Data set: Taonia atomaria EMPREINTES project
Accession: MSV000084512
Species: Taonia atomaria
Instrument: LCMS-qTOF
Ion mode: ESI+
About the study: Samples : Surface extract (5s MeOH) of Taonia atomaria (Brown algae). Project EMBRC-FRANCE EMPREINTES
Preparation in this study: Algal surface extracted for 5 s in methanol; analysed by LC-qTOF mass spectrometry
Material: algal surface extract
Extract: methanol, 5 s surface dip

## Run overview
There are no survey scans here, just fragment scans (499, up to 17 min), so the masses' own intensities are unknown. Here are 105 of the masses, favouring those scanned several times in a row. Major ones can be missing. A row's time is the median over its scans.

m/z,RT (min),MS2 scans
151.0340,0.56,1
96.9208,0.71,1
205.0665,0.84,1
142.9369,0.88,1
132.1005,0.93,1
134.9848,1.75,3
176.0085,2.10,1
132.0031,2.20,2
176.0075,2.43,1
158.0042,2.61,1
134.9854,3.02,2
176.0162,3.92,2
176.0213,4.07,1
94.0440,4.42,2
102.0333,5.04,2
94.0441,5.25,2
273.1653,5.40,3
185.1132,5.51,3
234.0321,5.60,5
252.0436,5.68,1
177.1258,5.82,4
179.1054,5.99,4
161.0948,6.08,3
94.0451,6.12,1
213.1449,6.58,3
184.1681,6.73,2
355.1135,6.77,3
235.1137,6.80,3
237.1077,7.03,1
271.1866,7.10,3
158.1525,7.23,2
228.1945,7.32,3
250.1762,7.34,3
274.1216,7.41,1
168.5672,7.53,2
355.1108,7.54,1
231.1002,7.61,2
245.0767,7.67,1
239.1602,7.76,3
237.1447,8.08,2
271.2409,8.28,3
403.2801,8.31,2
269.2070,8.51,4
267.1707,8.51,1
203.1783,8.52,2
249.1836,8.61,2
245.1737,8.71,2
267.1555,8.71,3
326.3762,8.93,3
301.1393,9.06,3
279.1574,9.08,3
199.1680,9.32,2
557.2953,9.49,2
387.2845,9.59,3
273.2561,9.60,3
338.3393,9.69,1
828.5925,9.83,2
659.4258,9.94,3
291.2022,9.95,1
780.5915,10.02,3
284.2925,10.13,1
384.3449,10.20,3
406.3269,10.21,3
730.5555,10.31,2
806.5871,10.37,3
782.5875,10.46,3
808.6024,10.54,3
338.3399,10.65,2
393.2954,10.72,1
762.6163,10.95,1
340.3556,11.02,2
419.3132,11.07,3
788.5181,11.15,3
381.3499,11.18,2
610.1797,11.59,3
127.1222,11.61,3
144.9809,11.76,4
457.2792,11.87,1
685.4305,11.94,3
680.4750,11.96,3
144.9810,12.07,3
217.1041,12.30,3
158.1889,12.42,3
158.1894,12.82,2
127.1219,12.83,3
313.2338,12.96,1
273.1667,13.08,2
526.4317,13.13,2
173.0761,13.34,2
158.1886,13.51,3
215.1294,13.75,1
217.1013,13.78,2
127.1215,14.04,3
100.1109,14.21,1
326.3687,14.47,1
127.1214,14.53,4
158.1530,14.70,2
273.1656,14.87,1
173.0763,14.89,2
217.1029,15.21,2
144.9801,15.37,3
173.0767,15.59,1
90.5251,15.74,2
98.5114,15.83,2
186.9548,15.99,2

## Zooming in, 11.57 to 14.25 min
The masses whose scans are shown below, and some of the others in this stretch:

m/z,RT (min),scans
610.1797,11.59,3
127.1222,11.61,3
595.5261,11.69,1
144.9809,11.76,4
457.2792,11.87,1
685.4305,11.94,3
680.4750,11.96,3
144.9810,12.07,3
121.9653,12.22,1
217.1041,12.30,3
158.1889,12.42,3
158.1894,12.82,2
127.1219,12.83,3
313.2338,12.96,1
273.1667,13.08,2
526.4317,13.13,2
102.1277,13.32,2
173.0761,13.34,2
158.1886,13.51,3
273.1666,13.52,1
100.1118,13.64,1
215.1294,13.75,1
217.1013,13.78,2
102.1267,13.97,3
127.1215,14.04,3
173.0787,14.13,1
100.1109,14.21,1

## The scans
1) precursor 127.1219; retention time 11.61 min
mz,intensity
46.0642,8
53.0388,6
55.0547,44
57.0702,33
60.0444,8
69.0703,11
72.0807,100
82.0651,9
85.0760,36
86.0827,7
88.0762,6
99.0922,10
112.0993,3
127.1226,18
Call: Ion C7H15N2+, likely [M+H]+ of C7H14N2; structure open. Estimated probability 0.94.
Structure candidates for C7H14N2 [M+H]+, most likely first: 0.06 N'-butyl-N-ethylmethanediimine, CCCCN=C=NCC; 0.06 CCN=C=NCC(C)C (in silico); 0.03 N-butan-2-ylidene-N'-ethylmethanimidamide, CCN=CN=C(C)CC; 0.03 N'-tert-butyl-N-ethylmethanediimine, CCN=C=NC(C)(C)C; 0.82 not listed
Peak formulas, by exact mass: 46.0642 C2H8N+; 53.0388 C4H5+; 55.0547 C4H7+; 57.0702 C4H9+; 69.0703 C5H9+; 72.0807 C4H10N+; 82.0651 C5H8N+; 85.0760 C4H9N2+; 99.0922 C5H11N2+; 127.1226 C7H15N2+ (precursor)

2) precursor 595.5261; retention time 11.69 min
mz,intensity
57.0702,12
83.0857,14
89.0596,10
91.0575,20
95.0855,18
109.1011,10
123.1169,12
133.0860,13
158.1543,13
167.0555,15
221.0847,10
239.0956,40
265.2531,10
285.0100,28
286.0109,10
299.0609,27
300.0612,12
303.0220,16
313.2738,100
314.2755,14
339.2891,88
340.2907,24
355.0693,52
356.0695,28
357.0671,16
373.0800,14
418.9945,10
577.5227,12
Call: Tentative composition C37H71O5+.

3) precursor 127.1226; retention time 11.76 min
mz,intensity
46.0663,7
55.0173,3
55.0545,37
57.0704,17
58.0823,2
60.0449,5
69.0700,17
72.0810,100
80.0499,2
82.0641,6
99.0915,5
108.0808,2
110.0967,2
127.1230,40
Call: Ion C7H15N2+, likely [M+H]+ of C7H14N2; structure open. Estimated probability 0.90.
Peak formulas, by exact mass: 46.0663 C2H8N+; 55.0545 C4H7+; 57.0704 C4H9+; 69.0700 C5H9+; 72.0810 C4H10N+; 82.0641 C5H8N+; 99.0915 C5H11N2+; 127.1230 C7H15N2+ (precursor)

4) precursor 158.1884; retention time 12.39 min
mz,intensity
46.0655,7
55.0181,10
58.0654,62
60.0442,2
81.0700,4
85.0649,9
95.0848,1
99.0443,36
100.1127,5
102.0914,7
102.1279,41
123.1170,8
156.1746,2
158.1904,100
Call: Ion formula C10H24N+; adduct and structure open. Estimated probability 1.00. Class: Organonitrogen compounds.
Peak formulas, by exact mass: 46.0655 C2H8N+; 58.0654 C3H8N+; 100.1127 C6H14N+; 102.1279 C6H16N+; 158.1904 C10H24N+ (precursor)

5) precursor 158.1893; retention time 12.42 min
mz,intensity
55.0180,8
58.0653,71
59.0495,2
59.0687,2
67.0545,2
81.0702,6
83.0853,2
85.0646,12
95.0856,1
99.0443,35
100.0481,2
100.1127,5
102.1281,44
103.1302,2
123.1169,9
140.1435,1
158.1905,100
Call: Ion formula C10H24N+; adduct and structure open. Estimated probability 1.00.
Peak formulas, by exact mass: 58.0653 C3H8N+; 100.1127 C6H14N+; 102.1281 C6H16N+; 158.1905 C10H24N+ (precursor)

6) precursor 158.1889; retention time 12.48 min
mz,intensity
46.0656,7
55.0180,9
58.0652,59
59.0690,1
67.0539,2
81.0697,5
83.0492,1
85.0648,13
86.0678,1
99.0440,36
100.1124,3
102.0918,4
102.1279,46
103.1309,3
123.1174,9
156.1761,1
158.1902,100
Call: Ion formula C10H24N+; adduct and structure open. Estimated probability 1.00.
Peak formulas, by exact mass: 46.0656 C2H8N+; 58.0652 C3H8N+; 100.1124 C6H14N+; 102.1279 C6H16N+; 158.1902 C10H24N+ (precursor)

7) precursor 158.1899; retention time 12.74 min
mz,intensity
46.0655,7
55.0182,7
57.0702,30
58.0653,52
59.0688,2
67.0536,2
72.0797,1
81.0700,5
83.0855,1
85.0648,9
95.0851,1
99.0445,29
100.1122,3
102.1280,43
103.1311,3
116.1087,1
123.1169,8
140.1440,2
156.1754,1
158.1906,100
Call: Ion formula C10H24N+; adduct and structure open. Estimated probability 1.00. Class: Organonitrogen compounds.
Peak formulas, by exact mass: 46.0655 C2H8N+; 57.0702 C4H9+; 58.0653 C3H8N+; 100.1122 C6H14N+; 102.1280 C6H16N+; 158.1906 C10H24N+ (precursor)

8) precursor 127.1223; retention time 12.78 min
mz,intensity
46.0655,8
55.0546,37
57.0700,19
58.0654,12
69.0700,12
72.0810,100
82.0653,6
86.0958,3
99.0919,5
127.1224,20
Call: Ion C7H15N2+, likely [M+H]+ of C7H14N2; structure open. Estimated probability 0.95.
Structure candidates for C7H14N2 [M+H]+, most likely first: 0.06 N'-butyl-N-ethylmethanediimine, CCCCN=C=NCC; 0.06 CCN=C=NCC(C)C (in silico); 0.03 N-butan-2-ylidene-N'-ethylmethanimidamide, CCN=CN=C(C)CC; 0.03 N'-tert-butyl-N-ethylmethanediimine, CCN=C=NC(C)(C)C; 0.82 not listed
Peak formulas, by exact mass: 46.0655 C2H8N+; 55.0546 C4H7+; 57.0700 C4H9+; 58.0654 C3H8N+; 69.0700 C5H9+; 72.0810 C4H10N+; 82.0653 C5H8N+; 99.0919 C5H11N2+; 127.1224 C7H15N2+ (precursor)

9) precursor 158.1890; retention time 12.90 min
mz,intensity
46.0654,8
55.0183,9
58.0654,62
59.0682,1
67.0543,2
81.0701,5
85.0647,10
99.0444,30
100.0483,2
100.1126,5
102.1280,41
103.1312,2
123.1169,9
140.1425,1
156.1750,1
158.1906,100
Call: Ion formula C10H24N+; adduct and structure open. Estimated probability 1.00.
Peak formulas, by exact mass: 46.0654 C2H8N+; 58.0654 C3H8N+; 100.1126 C6H14N+; 102.1280 C6H16N+; 158.1906 C10H24N+ (precursor)

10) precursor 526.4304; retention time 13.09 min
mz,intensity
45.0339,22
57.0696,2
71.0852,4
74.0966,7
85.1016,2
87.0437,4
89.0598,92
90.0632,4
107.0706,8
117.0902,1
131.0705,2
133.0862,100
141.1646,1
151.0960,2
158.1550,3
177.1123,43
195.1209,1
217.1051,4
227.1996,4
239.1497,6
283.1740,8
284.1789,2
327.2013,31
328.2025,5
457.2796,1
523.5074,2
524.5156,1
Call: Ion C27H60NO8+, likely [M+NH4]+ of C27H56O8; structure open. Estimated probability 0.97. Class: Organooxygen compounds.
Structure candidates for C27H56O8 [M+NH4]+, most likely first: 0.19 CCCCCCCCCCCCCOCCOCCOCCOCCOCCOCCOCCO; 0.10 CCCCCCCCCCCC(C)OCCOCCOCCOCCOCCOCCOCCO (in silico); 0.71 not listed
Peak formulas, by exact mass: 45.0339 C2H5O+; 87.0437 C4H7O2+; 107.0706 C4H11O3+; 239.1497 C10H23O6+; 283.1740 C12H27O7+; 327.2013 C14H31O8+

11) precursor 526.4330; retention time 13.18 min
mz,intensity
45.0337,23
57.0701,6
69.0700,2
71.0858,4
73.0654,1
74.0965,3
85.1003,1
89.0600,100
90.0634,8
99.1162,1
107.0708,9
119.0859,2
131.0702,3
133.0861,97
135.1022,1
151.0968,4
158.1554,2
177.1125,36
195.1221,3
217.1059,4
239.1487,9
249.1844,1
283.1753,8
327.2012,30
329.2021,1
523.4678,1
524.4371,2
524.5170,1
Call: Ion C27H60NO8+, likely [M+NH4]+ of C27H56O8; structure open. Estimated probability 0.97. Class: Organooxygen compounds.
Structure candidates for C27H56O8 [M+NH4]+, most likely first: 0.19 CCCCCCCCCCCCCOCCOCCOCCOCCOCCOCCOCCO; 0.10 CCCCCCCCCCCC(C)OCCOCCOCCOCCOCCOCCOCCO (in silico); 0.71 not listed
Peak formulas, by exact mass: 45.0337 C2H5O+; 57.0701 C4H9+; 107.0708 C4H11O3+; 151.0968 C6H15O4+; 217.1059 C10H17O5+; 239.1487 C10H23O6+; 283.1753 C12H27O7+; 327.2012 C14H31O8+

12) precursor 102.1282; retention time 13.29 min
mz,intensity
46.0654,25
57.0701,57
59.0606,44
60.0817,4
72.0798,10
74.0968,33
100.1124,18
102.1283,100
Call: Ion C6H16N+, likely [M+H]+ of C6H15N; structure open. Estimated probability 0.91. Class: Organonitrogen compounds.
Structure candidates for C6H15N [M+H]+, most likely first: 0.39 N,N-dimethylbutylamine, CCCCN(C)C; 0.24 Triethylamine, CCN(CC)CC; 0.37 not listed
Peak formulas, by exact mass: 46.0654 C2H8N+; 57.0701 C4H9+; 60.0817 C3H10N+; 72.0798 C4H10N+; 74.0968 C4H12N+; 102.1283 C6H16N+ (precursor)

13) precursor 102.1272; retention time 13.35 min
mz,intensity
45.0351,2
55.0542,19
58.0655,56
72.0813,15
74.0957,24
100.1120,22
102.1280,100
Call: Ion C6H16N+, likely [M+H]+ of C6H15N; structure open. Estimated probability 0.90. Class: Organonitrogen compounds.
Structure candidates for C6H15N [M+H]+, most likely first: 0.29 Triethylamine, CCN(CC)CC; 0.07 hexylamine, CCCCCCN; 0.64 not listed
Peak formulas, by exact mass: 55.0542 C4H7+; 58.0655 C3H8N+; 72.0813 C4H10N+; 74.0957 C4H12N+; 102.1280 C6H16N+ (precursor)

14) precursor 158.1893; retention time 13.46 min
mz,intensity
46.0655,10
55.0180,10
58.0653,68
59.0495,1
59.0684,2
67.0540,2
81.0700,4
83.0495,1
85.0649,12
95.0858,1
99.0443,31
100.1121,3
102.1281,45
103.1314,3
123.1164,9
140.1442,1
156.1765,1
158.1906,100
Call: Ion formula C10H24N+; adduct and structure open. Estimated probability 1.00.
Peak formulas, by exact mass: 46.0655 C2H8N+; 58.0653 C3H8N+; 100.1121 C6H14N+; 102.1281 C6H16N+; 158.1906 C10H24N+ (precursor)

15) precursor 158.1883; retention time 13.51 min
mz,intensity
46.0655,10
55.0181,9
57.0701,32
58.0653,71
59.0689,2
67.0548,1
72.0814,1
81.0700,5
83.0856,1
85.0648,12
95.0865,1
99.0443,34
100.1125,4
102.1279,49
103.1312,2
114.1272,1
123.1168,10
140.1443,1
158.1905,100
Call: Ion formula C10H24N+; adduct and structure open. Estimated probability 1.00.
Peak formulas, by exact mass: 46.0655 C2H8N+; 57.0701 C4H9+; 58.0653 C3H8N+; 100.1125 C6H14N+; 102.1279 C6H16N+; 158.1905 C10H24N+ (precursor)

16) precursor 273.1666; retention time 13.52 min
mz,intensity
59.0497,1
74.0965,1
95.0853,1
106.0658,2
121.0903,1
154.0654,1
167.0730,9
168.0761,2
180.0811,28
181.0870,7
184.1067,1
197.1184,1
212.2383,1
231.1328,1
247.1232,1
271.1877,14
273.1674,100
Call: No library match. No confident formula. Fragments with one fitting formula: 74.0965 C4H12N+.

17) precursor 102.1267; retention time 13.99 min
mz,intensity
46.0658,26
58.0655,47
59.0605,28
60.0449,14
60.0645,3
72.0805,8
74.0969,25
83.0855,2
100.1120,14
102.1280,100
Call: Ion C6H16N+, likely [M+H]+ of C6H15N; structure open. Estimated probability 0.99. Class: Organonitrogen compounds.
Structure candidates for C6H15N [M+H]+, most likely first: 0.43 Triethylamine, CCN(CC)CC; 0.10 hexylamine, CCCCCCN; 0.47 not listed
Peak formulas, by exact mass: 46.0658 C2H8N+; 58.0655 C3H8N+; 72.0805 C4H10N+; 74.0969 C4H12N+; 102.1280 C6H16N+ (precursor)

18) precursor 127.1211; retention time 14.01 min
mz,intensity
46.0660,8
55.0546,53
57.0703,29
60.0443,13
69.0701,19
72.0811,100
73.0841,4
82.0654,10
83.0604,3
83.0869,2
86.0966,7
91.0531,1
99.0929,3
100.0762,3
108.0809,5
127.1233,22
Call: Ion C7H15N2+, likely [M+H]+ of C7H14N2; structure open. Estimated probability 0.95.
Structure candidates for C7H14N2 [M+H]+, most likely first: 0.06 N'-butyl-N-ethylmethanediimine, CCCCN=C=NCC; 0.06 CCN=C=NCC(C)C (in silico); 0.03 N-butan-2-ylidene-N'-ethylmethanimidamide, CCN=CN=C(C)CC; 0.03 N'-tert-butyl-N-ethylmethanediimine, CCN=C=NC(C)(C)C; 0.82 not listed
Peak formulas, by exact mass: 46.0660 C2H8N+; 55.0546 C4H7+; 57.0703 C4H9+; 69.0701 C5H9+; 72.0811 C4H10N+; 82.0654 C5H8N+; 86.0966 C5H12N+; 127.1233 C7H15N2+ (precursor)

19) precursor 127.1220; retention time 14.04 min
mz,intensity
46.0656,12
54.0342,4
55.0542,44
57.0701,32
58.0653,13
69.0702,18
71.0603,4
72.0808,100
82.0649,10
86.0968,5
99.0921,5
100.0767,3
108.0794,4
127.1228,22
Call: Ion C7H15N2+, likely [M+H]+ of C7H14N2; structure open. Estimated probability 0.95.
Structure candidates for C7H14N2 [M+H]+, most likely first: 0.06 N'-butyl-N-ethylmethanediimine, CCCCN=C=NCC; 0.06 CCN=C=NCC(C)C (in silico); 0.03 N-butan-2-ylidene-N'-ethylmethanimidamide, CCN=CN=C(C)CC; 0.03 N'-tert-butyl-N-ethylmethanediimine, CCN=C=NC(C)(C)C; 0.82 not listed
Peak formulas, by exact mass: 46.0656 C2H8N+; 55.0542 C4H7+; 57.0701 C4H9+; 58.0653 C3H8N+; 69.0702 C5H9+; 72.0808 C4H10N+; 82.0649 C5H8N+; 86.0968 C5H12N+; 99.0921 C5H11N2+; 127.1228 C7H15N2+ (precursor)

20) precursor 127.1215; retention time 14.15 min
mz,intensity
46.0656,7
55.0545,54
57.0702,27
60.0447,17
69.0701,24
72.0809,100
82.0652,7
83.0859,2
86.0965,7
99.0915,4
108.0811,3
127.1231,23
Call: Ion C7H15N2+, likely [M+H]+ of C7H14N2; structure open. Estimated probability 0.94.
Structure candidates for C7H14N2 [M+H]+, most likely first: 0.06 N'-butyl-N-ethylmethanediimine, CCCCN=C=NCC; 0.06 CCN=C=NCC(C)C (in silico); 0.03 N-butan-2-ylidene-N'-ethylmethanimidamide, CCN=CN=C(C)CC; 0.03 N'-tert-butyl-N-ethylmethanediimine, CCN=C=NC(C)(C)C; 0.82 not listed
Peak formulas, by exact mass: 46.0656 C2H8N+; 55.0545 C4H7+; 57.0702 C4H9+; 69.0701 C5H9+; 72.0809 C4H10N+; 82.0652 C5H8N+; 86.0965 C5H12N+; 99.0915 C5H11N2+; 127.1231 C7H15N2+ (precursor)

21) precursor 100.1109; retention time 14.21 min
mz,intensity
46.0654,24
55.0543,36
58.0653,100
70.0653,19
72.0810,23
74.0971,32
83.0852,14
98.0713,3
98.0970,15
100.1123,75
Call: Ion C6H14N+, likely [M+H]+ of C6H13N; structure open. Estimated probability 0.96.
Peak formulas, by exact mass: 46.0654 C2H8N+; 55.0543 C4H7+; 58.0653 C3H8N+; 70.0653 C4H8N+; 72.0810 C4H10N+; 74.0971 C4H12N+; 83.0852 C6H11+; 100.1123 C6H14N+ (precursor)

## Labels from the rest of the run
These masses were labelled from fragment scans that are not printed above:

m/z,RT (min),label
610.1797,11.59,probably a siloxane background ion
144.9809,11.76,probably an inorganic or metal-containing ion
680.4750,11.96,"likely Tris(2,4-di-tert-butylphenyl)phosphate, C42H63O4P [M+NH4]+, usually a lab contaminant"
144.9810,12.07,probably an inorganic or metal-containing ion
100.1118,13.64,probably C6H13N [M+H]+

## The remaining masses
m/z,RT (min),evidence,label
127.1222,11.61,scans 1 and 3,probably C7H14N2 [M+H]+
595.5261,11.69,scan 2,tentatively C37H71O5+
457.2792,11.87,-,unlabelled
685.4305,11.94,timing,"probably [M+Na]+ of the molecule that gives 680.4750 (likely Tris(2,4-di-tert-butylphenyl)phosphate), usually a lab contaminant"
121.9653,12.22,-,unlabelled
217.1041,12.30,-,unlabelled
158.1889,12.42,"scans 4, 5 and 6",C10H24N+
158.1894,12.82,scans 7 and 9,C10H24N+
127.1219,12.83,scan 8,probably C7H14N2 [M+H]+
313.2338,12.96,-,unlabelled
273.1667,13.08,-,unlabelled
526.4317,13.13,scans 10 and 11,probably C27H56O8 [M+NH4]+
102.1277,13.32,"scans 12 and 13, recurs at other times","probably C6H15N [M+H]+ (perhaps background, or a peak's tail)"
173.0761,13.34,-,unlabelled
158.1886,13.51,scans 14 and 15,C10H24N+
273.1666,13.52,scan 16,unlabelled
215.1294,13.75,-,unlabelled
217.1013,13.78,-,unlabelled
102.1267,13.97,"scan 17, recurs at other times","probably C6H15N [M+H]+ (perhaps background, or a peak's tail)"
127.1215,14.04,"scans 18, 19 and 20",probably C7H14N2 [M+H]+
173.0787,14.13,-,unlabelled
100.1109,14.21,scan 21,probably C6H13N [M+H]+

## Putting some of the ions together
- At 11.96 min, 2 masses probably come from one molecule, likely Tris(2,4-di-tert-butylphenyl)phosphate (C42H63O4P), usually a lab contaminant: 680.4750 [M+NH4]+ and 685.4305 [M+Na]+.